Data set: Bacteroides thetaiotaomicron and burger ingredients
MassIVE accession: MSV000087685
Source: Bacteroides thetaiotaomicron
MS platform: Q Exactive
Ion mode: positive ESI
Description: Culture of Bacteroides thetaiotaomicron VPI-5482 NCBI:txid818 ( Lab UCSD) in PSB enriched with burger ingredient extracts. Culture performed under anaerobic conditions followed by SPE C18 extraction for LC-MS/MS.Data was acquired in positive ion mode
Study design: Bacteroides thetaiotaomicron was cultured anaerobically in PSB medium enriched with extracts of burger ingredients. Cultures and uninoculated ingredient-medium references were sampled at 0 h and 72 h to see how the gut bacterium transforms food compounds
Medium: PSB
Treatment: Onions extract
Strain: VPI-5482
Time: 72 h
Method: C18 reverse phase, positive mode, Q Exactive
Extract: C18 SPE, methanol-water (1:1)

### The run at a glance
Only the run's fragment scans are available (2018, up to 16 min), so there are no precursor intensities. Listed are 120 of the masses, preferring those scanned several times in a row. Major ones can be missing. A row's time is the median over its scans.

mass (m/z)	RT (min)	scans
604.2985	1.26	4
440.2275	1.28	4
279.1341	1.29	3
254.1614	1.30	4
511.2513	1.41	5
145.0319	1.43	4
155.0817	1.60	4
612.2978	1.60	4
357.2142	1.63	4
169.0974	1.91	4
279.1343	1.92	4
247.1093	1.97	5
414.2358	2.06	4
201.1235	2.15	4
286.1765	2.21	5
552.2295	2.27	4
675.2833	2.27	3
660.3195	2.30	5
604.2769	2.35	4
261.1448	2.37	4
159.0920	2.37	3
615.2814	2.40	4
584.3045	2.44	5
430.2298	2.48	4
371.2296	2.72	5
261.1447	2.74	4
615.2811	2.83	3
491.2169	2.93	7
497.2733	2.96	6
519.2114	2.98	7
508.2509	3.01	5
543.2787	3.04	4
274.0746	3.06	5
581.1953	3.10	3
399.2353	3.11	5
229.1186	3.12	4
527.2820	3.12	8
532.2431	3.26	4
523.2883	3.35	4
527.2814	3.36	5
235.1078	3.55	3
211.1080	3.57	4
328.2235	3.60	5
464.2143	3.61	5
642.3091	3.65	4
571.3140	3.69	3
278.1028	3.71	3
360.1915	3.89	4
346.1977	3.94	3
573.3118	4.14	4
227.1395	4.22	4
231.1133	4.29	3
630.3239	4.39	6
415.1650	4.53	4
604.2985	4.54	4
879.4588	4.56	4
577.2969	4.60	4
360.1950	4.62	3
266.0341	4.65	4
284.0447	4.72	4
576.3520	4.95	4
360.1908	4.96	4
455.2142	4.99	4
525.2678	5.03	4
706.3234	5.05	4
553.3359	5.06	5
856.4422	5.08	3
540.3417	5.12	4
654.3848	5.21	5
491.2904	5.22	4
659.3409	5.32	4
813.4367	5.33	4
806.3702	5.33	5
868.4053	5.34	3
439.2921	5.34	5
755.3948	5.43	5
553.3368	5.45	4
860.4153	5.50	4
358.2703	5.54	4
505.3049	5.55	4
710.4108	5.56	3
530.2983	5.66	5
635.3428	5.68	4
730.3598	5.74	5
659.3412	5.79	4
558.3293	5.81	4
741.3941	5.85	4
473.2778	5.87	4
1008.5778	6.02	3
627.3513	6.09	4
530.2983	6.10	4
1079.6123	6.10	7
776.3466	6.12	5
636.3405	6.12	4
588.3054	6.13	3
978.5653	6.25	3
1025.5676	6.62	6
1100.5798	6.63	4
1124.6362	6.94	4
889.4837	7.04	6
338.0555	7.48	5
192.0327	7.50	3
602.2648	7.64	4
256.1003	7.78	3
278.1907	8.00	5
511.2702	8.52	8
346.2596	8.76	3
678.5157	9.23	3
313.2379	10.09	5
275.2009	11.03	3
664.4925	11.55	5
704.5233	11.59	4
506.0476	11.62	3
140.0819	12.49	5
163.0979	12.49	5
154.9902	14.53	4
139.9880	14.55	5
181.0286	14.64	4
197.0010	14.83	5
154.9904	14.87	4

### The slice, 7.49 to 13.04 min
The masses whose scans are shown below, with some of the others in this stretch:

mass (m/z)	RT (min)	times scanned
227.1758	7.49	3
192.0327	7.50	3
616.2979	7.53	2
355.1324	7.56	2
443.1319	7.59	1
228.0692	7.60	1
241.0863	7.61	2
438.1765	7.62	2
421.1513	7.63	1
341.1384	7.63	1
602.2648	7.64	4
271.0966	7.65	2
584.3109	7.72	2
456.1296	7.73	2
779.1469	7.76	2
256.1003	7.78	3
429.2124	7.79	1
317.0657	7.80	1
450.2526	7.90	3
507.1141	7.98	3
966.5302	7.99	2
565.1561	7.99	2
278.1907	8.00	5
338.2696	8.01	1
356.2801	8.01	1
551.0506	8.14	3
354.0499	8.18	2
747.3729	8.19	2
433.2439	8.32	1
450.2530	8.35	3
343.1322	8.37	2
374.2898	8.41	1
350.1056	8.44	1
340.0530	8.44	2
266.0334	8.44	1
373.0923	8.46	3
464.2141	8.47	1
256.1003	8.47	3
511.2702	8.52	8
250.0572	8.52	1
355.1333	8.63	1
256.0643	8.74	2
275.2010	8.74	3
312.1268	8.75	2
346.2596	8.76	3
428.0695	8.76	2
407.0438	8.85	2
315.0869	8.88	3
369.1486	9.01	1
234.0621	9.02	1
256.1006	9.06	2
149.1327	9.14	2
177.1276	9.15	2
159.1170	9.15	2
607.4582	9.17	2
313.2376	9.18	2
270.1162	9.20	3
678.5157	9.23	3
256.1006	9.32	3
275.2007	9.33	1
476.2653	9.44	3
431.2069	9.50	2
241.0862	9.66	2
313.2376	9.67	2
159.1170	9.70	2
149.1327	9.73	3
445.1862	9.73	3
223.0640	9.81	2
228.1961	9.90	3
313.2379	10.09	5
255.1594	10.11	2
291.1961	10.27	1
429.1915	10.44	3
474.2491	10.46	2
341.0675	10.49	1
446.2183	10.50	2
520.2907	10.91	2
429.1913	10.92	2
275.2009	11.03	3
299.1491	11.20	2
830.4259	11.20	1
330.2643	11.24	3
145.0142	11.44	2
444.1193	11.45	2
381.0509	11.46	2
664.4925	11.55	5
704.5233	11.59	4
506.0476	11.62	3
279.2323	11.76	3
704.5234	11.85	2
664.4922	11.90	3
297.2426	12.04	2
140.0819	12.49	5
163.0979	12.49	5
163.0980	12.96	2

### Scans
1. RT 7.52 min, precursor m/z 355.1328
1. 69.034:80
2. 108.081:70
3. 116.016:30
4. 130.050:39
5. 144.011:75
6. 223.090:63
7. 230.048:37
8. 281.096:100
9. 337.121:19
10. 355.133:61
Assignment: Ion C16H23N2O5S+, likely [M+H]+ of C16H22N2O5S; structure open. Confidence 0.72.
Peak assignments:
  355.133 = C16H23N2O5S+ precursor
  281.096 = C13H17N2O3S+
  230.048 = C9H12NO4S+
  223.090 = C11H15N2OS+
  144.011 = C5H6NO2S+
  130.050 = C5H8NO3+
  116.016 = C4H6NOS+
  108.081 = C7H10N+
  69.034 = C4H5O+

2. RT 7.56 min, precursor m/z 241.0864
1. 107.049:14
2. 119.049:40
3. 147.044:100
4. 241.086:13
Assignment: The ion is C15H13O3+. Confidence 1.00.
Peak assignments:
  241.086 = C15H13O3+ precursor
  147.044 = C9H7O2+
  119.049 = C8H7O+
  107.049 = C7H7O+

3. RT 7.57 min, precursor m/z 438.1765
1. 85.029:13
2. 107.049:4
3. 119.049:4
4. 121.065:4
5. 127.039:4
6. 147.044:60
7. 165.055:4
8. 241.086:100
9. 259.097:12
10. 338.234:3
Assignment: Ion C21H28NO9+, likely [M+NH4]+ of C21H24O9; structure open. Confidence 1.00.
Peak assignments:
  259.097 = C15H15O4+
  241.086 = C15H13O3+
  165.055 = C9H9O3+
  147.044 = C9H7O2+
  119.049 = C8H7O+
  107.049 = C7H7O+
  85.029 = C4H5O2+

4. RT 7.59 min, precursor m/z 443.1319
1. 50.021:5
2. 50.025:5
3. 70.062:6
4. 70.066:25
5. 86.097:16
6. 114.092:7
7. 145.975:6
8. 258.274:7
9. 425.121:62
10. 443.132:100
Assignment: Elutes with scan 3, and together they fit one molecule, C21H24O9, as [M+NH4]+ there and [M+Na]+ here. Going by this scan only: Neutral losses: H2O to 425.121. Fragments with one fitting formula: 86.097 C5H12N+.

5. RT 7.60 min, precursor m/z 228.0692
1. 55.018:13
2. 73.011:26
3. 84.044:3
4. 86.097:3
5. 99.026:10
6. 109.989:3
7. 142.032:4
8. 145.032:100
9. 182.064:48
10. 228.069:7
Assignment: The ion is C10H14NO3S+. Confidence 0.96. Likely class: Carboxylic acids and derivatives.
Peak assignments:
  228.069 = C10H14NO3S+ precursor
  182.064 = C9H12NOS+
  145.032 = C6H9O2S+
  99.026 = C5H7S+
  73.011 = C3H5S+
  55.018 = C3H3O+
Chance of each structure for C10H13NO3S [M+H]+:
  C=CCSCC(NC(=O)C#CC)C(=O)O (in silico) (0.13)
  none of these (0.87)

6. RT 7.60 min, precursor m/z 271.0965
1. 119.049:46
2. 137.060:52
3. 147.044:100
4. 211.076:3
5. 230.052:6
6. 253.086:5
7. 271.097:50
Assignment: The ion is C16H15O4+. Confidence 1.00.
Peak assignments:
  271.097 = C16H15O4+ precursor
  253.086 = C16H13O3+
  147.044 = C9H7O2+
  137.060 = C8H9O2+
  119.049 = C8H7O+

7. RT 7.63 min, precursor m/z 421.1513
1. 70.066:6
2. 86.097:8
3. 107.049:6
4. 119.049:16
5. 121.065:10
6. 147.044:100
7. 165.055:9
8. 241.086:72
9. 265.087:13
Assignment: Comes out with scan 3, and the two masses fit one molecule, C21H24O9, as [M+NH4]+ there and [M+H]+ here. The ion is then C21H25O9+.
Peak assignments:
  241.086 = C15H13O3+
  165.055 = C9H9O3+
  147.044 = C9H7O2+
  121.065 = C8H9O+
  119.049 = C8H7O+
  107.049 = C7H7O+

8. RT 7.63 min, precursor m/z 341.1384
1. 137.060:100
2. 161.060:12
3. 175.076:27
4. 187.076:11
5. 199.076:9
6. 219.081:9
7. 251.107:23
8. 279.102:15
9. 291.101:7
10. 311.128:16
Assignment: The ion is C20H21O5+. Confidence 1.00.
Peak assignments:
  311.128 = C19H19O4+
  291.101 = C19H15O3+
  279.102 = C18H15O3+
  251.107 = C17H15O2+
  219.081 = C16H11O+
  199.076 = C13H11O2+
  187.076 = C12H11O2+
  175.076 = C11H11O2+
  161.060 = C10H9O2+
  137.060 = C8H9O2+

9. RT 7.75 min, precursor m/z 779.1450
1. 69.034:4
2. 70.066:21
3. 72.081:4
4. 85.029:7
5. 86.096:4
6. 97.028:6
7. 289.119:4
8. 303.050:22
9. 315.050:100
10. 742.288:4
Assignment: Fragments with one fitting formula: 97.028 C5H5O2+, 85.029 C4H5O2+, 70.066 C4H8N+.

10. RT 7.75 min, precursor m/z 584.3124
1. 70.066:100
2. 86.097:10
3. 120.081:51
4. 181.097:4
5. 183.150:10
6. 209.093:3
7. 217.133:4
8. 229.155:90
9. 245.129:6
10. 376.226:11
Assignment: Formula candidates: C35H42N3O5+ 0.44. Fragments with one fitting formula: 120.081 C8H10N+, 86.097 C5H12N+, 70.066 C4H8N+.

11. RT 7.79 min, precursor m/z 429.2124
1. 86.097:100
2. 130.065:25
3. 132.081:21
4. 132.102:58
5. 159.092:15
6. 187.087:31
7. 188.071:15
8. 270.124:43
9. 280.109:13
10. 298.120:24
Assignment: Ion C22H29N4O5+, likely [M+H]+ of C22H28N4O5; structure open. Confidence 0.96. Likely class: Carboxylic acids and derivatives.
Peak assignments:
  298.120 = C16H16N3O3+
  280.109 = C16H14N3O2+
  270.124 = C15H16N3O2+
  188.071 = C11H10NO2+
  187.087 = C11H11N2O+
  159.092 = C10H11N2+
  132.102 = C6H14NO2+
  132.081 = C9H10N+
  130.065 = C9H8N+
  86.097 = C5H12N+
Chance of each structure for C22H28N4O5 [M+H]+:
  CC(C)CC(NC(=O)C(Cc1c[nH]c2ccccc12)NC(=O)C1CCC(=O)N1)C(=O)O (in silico) (0.08)
  CCC(C)C(NC(=O)C(Cc1c[nH]c2ccccc12)NC(=O)C1CCC(=O)N1)C(=O)O (in silico) (0.06)
  none of these (0.86)

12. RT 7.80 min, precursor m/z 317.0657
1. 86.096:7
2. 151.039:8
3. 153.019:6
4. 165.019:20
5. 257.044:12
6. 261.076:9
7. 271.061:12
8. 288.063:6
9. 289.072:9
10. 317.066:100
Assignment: Neutral losses: CO to 289.072, CH2O2 to 271.061, C2H4O2 to 257.044. Fragments with one fitting formula: 151.039 C8H7O3+, 86.096 C5H12N+.

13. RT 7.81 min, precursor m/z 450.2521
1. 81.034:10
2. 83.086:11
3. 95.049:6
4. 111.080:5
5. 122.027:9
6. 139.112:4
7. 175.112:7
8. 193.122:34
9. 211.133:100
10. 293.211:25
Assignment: The ion is C21H40NO7S+. Confidence 0.99.
Peak assignments:
  293.211 = C18H29O3+
  211.133 = C12H19O3+
  193.122 = C12H17O2+
  175.112 = C12H15O+
  122.027 = C3H8NO2S+
  111.080 = C7H11O+
  95.049 = C6H7O+
  83.086 = C6H11+
  81.034 = C5H5O+

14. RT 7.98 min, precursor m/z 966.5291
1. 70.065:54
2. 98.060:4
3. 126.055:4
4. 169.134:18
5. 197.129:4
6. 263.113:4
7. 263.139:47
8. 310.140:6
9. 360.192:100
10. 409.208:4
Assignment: Ion formula probably C48H72N9O12+. Confidence 0.75.
Peak assignments:
  360.192 = C19H26N3O4+
  310.140 = C14H20N3O5+
  263.139 = C14H19N2O3+
  197.129 = C10H17N2O2+
  169.134 = C9H17N2O+
  126.055 = C6H8NO2+
  70.065 = C4H8N+

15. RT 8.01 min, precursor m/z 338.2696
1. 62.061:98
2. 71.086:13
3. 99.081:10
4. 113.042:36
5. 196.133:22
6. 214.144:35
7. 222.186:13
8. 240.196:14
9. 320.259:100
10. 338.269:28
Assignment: Tentatively the lipid NAE 18:3;O (C20H35NO3, [M+H]+). Confidence 0.68.
Peak assignments:
  338.269 = C20H36NO3+ precursor
  320.259 = C20H34NO2+
  240.196 = C14H26NO2+
  222.186 = C14H24NO+
  214.144 = C11H20NO3+
  196.133 = C11H18NO2+
  99.081 = C6H11O+
  71.086 = C5H11+
  62.061 = C2H8NO+

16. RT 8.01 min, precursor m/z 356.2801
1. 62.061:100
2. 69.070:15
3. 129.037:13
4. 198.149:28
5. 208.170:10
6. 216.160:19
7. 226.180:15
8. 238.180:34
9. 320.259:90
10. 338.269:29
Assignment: Tentatively the lipid NAE 18:2;O2 (C20H37NO4, [M+H]+). Confidence 0.54.
Peak assignments:
  338.269 = C20H36NO3+
  320.259 = C20H34NO2+
  238.180 = C14H24NO2+
  226.180 = C13H24NO2+
  216.160 = C11H22NO3+
  208.170 = C13H22NO+
  198.149 = C11H20NO2+
  69.070 = C5H9+
  62.061 = C2H8NO+

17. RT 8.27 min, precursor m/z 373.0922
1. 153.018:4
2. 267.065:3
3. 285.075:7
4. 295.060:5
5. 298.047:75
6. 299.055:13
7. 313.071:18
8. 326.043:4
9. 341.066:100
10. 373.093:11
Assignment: Ion C19H17O8+, likely [M+H]+ of C19H16O8; structure open. Confidence 0.82.
Peak assignments:
  373.093 = C19H17O8+ precursor
  341.066 = C18H13O7+
  313.071 = C17H13O6+
  299.055 = C16H11O6+
  298.047 = C16H10O6+•
  295.060 = C17H11O5+

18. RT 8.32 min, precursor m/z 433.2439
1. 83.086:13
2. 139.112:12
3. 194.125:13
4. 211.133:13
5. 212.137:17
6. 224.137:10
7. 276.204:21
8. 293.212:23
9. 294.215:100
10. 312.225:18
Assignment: Fragments with one fitting formula: 139.112 C9H15O+, 83.086 C6H11+.

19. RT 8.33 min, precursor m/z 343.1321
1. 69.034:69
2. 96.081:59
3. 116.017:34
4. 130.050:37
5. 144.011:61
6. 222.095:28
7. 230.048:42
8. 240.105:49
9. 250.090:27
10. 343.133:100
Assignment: Ion formula probably C15H23N2O5S+. Confidence 0.89. Likely class: Carboxylic acids and derivatives.
Peak assignments:
  343.133 = C15H23N2O5S+ precursor
  250.090 = C13H16NO2S+
  240.105 = C12H18NO2S+
  230.048 = C9H12NO4S+
  222.095 = C12H16NOS+
  144.011 = C5H6NO2S+
  130.050 = C5H8NO3+
  116.017 = C4H6NOS+
  96.081 = C6H10N+
  69.034 = C4H5O+

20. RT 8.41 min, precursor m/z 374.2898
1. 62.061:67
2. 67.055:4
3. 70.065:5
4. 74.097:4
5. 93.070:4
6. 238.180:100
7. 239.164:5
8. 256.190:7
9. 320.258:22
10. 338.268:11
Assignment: The ion is C20H40NO5+. Some main peaks are unassigned, so the spectrum may be mixed.

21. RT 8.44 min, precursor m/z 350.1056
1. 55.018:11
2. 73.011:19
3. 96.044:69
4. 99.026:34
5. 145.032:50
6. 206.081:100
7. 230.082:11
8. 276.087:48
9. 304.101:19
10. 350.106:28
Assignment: Ion C17H20NO5S+, likely [M+H]+ of C17H19NO5S; structure open. Confidence 0.70.
Peak assignments:
  350.106 = C17H20NO5S+ precursor
  304.101 = C16H18NO3S+
  276.087 = C14H14NO5+
  230.082 = C13H12NO3+
  206.081 = C11H12NO3+
  145.032 = C6H9O2S+
  99.026 = C5H7S+
  96.044 = C5H6NO+
  73.011 = C3H5S+
  55.018 = C3H3O+
Chance of each structure for C17H19NO5S [M+H]+:
  C=CCSCC(NCc1cc(=O)oc2c(C)c(O)ccc12)C(=O)O (in silico) (0.11)
  none of these (0.89)

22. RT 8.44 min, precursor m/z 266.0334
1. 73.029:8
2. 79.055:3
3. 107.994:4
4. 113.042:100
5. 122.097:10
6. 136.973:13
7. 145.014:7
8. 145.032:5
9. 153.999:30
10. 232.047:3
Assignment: Ion formula probably C9H16NO2S3+. Confidence 0.61.
Peak assignments:
  153.999 = C3H8NO2S2+
  145.032 = C6H9O2S+
  145.014 = C6H9S2+
  136.973 = C3H5O2S2+
  122.097 = C8H12N+
  113.042 = C6H9S+
  73.029 = C3H5O2+

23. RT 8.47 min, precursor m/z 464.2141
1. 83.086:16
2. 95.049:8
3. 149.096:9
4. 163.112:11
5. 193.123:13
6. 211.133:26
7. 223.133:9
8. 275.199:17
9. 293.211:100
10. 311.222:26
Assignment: Formula candidates: C20H34NO11+ 0.51. The first would be C20H30O11 as [M+NH4]+. Under C20H34NO11+: fragment formulas: 311.222 C18H31O4+, 293.211 C18H29O3+, 223.133 C13H19O3+, 211.133 C12H19O3+, 193.123 C12H17O2+, 163.112 C11H15O+, 149.096 C10H13O+, 95.049 C6H7O+, 83.086 C6H11+.

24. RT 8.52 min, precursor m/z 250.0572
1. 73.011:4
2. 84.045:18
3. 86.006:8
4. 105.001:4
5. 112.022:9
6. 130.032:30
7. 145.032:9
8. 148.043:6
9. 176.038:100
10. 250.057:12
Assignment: Formula candidates: C9H16NO3S2+ 0.74. The first would be C9H15NO3S2 as [M+H]+. Under C9H16NO3S2+: fragments: 176.038 C6H10NO3S+, 148.043 C5H10NO2S+, 145.032 C6H9O2S+, 130.032 C5H8NOS+, 112.022 C5H6NS+, 105.001 C3H5O2S+, 86.006 C3H4NS+, 84.045 C4H6NO+, 73.011 C3H5S+.

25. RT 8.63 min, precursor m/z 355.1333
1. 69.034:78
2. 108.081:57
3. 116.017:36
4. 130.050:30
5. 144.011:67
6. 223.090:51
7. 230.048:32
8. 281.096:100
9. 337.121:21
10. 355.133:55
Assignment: Ion C16H23N2O5S+, likely [M+H]+ of C16H22N2O5S; structure open. Confidence 0.72.
Peak assignments:
  355.133 = C16H23N2O5S+ precursor
  337.121 = C16H21N2O4S+
  281.096 = C13H17N2O3S+
  230.048 = C9H12NO4S+
  223.090 = C11H15N2OS+
  144.011 = C5H6NO2S+
  130.050 = C5H8NO3+
  116.017 = C4H6NOS+
  108.081 = C7H10N+
  69.034 = C4H5O+

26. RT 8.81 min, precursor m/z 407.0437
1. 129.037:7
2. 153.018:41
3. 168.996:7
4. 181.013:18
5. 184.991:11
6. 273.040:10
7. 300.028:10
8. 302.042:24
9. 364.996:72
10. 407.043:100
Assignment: Neutral losses: C3H6 to 364.996.

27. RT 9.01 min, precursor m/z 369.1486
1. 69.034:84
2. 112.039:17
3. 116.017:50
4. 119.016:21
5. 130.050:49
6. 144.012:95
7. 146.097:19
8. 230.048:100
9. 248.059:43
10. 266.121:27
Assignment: Formula candidates: C17H25N2O5S+ 0.53. The first would be C17H24N2O5S as [M+H]+. Under C17H25N2O5S+: assigned ions: 266.121 C14H20NO2S+, 248.059 C9H14NO5S+, 230.048 C9H12NO4S+, 146.097 C10H12N+, 144.012 C5H6NO2S+, 130.050 C5H8NO3+, 119.016 C4H7O2S+, 116.017 C4H6NOS+, 112.039 C5H6NO2+, 69.034 C4H5O+.

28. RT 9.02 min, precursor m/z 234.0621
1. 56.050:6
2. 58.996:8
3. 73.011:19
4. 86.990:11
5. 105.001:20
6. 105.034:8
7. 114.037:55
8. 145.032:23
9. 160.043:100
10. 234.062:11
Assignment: Ion C9H16NO2S2+, likely [M+H]+ of C9H15NO2S2; structure open. Confidence 0.82.
Peak assignments:
  234.062 = C9H16NO2S2+ precursor
  160.043 = C6H10NO2S+
  145.032 = C6H9O2S+
  114.037 = C5H8NS+
  105.034 = C7H5O+
  105.001 = C3H5O2S+
  86.990 = C3H3OS+
  73.011 = C3H5S+
  58.996 = C2H3S+
  56.050 = C3H6N+

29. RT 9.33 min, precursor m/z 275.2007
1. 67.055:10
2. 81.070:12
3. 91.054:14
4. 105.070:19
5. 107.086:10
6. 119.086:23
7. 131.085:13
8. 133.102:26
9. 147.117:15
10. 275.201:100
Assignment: Fragments with one fitting formula: 147.117 C11H15+, 133.102 C10H13+, 131.085 C10H11+, 119.086 C9H11+, 107.086 C8H11+, 105.070 C8H9+, 91.054 C7H7+, 81.070 C6H9+, 67.055 C5H7+.

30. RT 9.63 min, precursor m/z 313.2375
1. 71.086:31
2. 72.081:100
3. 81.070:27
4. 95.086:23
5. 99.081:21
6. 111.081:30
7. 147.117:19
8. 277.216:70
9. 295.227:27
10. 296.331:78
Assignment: The ion is C18H33O4+. Confidence 1.00.
Peak assignments:
  295.227 = C18H31O3+
  277.216 = C18H29O2+
  147.117 = C11H15+
  111.081 = C7H11O+
  99.081 = C6H11O+
  95.086 = C7H11+
  81.070 = C6H9+
  71.086 = C5H11+

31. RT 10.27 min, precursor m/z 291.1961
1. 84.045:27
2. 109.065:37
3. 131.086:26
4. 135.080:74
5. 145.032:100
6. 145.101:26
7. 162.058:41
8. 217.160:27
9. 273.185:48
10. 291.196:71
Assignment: Ion formula probably C18H27O3+. Confidence 0.89.
Peak assignments:
  291.196 = C18H27O3+ precursor
  273.185 = C18H25O2+
  217.160 = C15H21O+
  145.101 = C11H13+
  135.080 = C9H11O+
  131.086 = C10H11+
  109.065 = C7H9O+

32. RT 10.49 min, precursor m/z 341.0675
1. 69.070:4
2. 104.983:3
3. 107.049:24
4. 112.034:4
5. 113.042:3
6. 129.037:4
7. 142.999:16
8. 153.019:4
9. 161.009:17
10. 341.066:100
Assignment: Fragments with one fitting formula: 107.049 C7H7O+, 69.070 C5H9+.

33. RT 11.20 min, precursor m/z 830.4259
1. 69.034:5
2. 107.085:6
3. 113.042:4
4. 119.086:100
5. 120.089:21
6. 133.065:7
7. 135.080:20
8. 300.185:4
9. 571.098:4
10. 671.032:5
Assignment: Fragments with one fitting formula: 135.080 C9H11O+, 119.086 C9H11+, 107.085 C8H11+.

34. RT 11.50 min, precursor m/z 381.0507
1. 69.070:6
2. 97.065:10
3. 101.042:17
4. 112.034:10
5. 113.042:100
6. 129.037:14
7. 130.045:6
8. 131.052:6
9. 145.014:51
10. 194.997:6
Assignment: Formula candidates: C14H13N4O7S+ 0.44. Fragments with one fitting formula: 97.065 C6H9O+, 69.070 C5H9+.

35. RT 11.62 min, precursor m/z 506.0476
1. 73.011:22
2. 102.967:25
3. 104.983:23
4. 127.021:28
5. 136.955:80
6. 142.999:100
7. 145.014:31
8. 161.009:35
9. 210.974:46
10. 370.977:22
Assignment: No annotation.

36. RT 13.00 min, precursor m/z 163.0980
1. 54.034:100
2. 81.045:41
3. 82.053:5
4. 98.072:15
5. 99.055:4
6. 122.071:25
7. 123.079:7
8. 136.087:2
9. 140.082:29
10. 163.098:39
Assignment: Ion C8H11N4+, likely [M+H]+ of C8H10N4; structure open. Confidence 0.89.
Peak assignments:
  163.098 = C8H11N4+ precursor
  122.071 = C6H8N3+
  98.072 = C4H8N3+
  81.045 = C4H5N2+
  54.034 = C3H4N+

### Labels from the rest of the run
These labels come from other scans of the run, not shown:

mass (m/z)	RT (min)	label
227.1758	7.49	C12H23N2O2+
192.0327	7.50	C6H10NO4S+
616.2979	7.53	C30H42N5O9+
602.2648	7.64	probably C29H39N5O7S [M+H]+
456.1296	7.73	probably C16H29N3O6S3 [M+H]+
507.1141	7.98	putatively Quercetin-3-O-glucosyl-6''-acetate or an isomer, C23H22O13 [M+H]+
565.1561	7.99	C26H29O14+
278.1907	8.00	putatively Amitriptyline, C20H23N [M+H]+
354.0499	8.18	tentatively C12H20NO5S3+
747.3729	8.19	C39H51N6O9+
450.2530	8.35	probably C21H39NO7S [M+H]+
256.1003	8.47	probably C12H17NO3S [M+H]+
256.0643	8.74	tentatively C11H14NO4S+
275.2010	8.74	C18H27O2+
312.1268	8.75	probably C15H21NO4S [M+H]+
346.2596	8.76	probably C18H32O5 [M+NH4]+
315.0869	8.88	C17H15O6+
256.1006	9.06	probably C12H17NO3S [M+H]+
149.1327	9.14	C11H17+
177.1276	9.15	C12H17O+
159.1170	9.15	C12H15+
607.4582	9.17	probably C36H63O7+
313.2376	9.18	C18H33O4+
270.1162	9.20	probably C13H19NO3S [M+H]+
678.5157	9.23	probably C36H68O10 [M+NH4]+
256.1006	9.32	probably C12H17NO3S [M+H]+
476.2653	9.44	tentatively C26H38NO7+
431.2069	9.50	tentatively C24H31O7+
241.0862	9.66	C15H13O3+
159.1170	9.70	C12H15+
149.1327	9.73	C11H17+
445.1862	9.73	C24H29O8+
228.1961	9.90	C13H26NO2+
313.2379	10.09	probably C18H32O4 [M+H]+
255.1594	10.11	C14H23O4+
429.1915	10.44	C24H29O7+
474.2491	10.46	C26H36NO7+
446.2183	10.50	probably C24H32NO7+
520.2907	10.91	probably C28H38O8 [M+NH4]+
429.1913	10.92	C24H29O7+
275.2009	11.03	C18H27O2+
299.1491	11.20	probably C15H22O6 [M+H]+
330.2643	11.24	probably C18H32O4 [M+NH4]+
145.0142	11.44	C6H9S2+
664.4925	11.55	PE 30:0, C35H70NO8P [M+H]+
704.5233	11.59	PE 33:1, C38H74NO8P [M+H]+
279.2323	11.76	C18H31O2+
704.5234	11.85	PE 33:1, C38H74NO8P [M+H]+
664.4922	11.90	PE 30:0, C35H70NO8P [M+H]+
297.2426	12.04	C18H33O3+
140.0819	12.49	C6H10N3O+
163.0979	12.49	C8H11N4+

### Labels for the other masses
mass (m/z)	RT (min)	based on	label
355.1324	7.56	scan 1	probably C16H22N2O5S [M+H]+
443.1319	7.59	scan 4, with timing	probably [M+Na]+ of the molecule that gives 421.1513 (C21H24O9)
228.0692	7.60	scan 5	C10H14NO3S+
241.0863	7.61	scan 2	C15H13O3+
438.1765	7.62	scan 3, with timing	probably [M+NH4]+ of the molecule that gives 421.1513 (C21H24O9)
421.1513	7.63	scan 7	probably C21H24O9 [M+H]+
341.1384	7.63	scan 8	C20H21O5+
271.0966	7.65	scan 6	C16H15O4+
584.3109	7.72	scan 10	not assigned
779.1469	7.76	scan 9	not assigned
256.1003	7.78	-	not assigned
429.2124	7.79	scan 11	probably C22H28N4O5 [M+H]+
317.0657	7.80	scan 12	not assigned
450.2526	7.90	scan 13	C21H40NO7S+
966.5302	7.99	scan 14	tentatively C48H72N9O12+
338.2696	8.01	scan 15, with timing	tentatively NAE 18:3;O, C20H35NO3 [M+H]+, though it may just be [M+H-H2O]+ of the molecule that gives 356.2801 (tentatively NAE 18:2;O2)
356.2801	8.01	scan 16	tentatively NAE 18:2;O2, C20H37NO4 [M+H]+
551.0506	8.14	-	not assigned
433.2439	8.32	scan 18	not assigned
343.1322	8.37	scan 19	tentatively C15H23N2O5S+
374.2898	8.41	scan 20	probably C20H40NO5+ (the spectrum may be mixed)
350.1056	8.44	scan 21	probably C17H19NO5S [M+H]+
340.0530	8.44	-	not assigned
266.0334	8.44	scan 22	tentatively C9H16NO2S3+
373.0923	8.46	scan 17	probably C19H16O8 [M+H]+
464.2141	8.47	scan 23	not assigned
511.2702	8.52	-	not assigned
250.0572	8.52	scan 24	not assigned
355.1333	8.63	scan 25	probably C16H22N2O5S [M+H]+
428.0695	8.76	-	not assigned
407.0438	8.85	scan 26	not assigned
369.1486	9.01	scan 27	not assigned
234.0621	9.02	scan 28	probably C9H15NO2S2 [M+H]+
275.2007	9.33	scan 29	not assigned
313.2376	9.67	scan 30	C18H33O4+
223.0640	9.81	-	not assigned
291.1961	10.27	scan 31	tentatively C18H27O3+
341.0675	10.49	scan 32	not assigned
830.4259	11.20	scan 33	not assigned
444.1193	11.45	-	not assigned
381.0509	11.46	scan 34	not assigned
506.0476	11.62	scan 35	not assigned
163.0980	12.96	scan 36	probably C8H10N4 [M+H]+

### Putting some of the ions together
- At 7.63 min, 3 masses probably come from one molecule, C21H24O9: 421.1513 [M+H]+, 443.1319 [M+Na]+ and 438.1765 [M+NH4]+.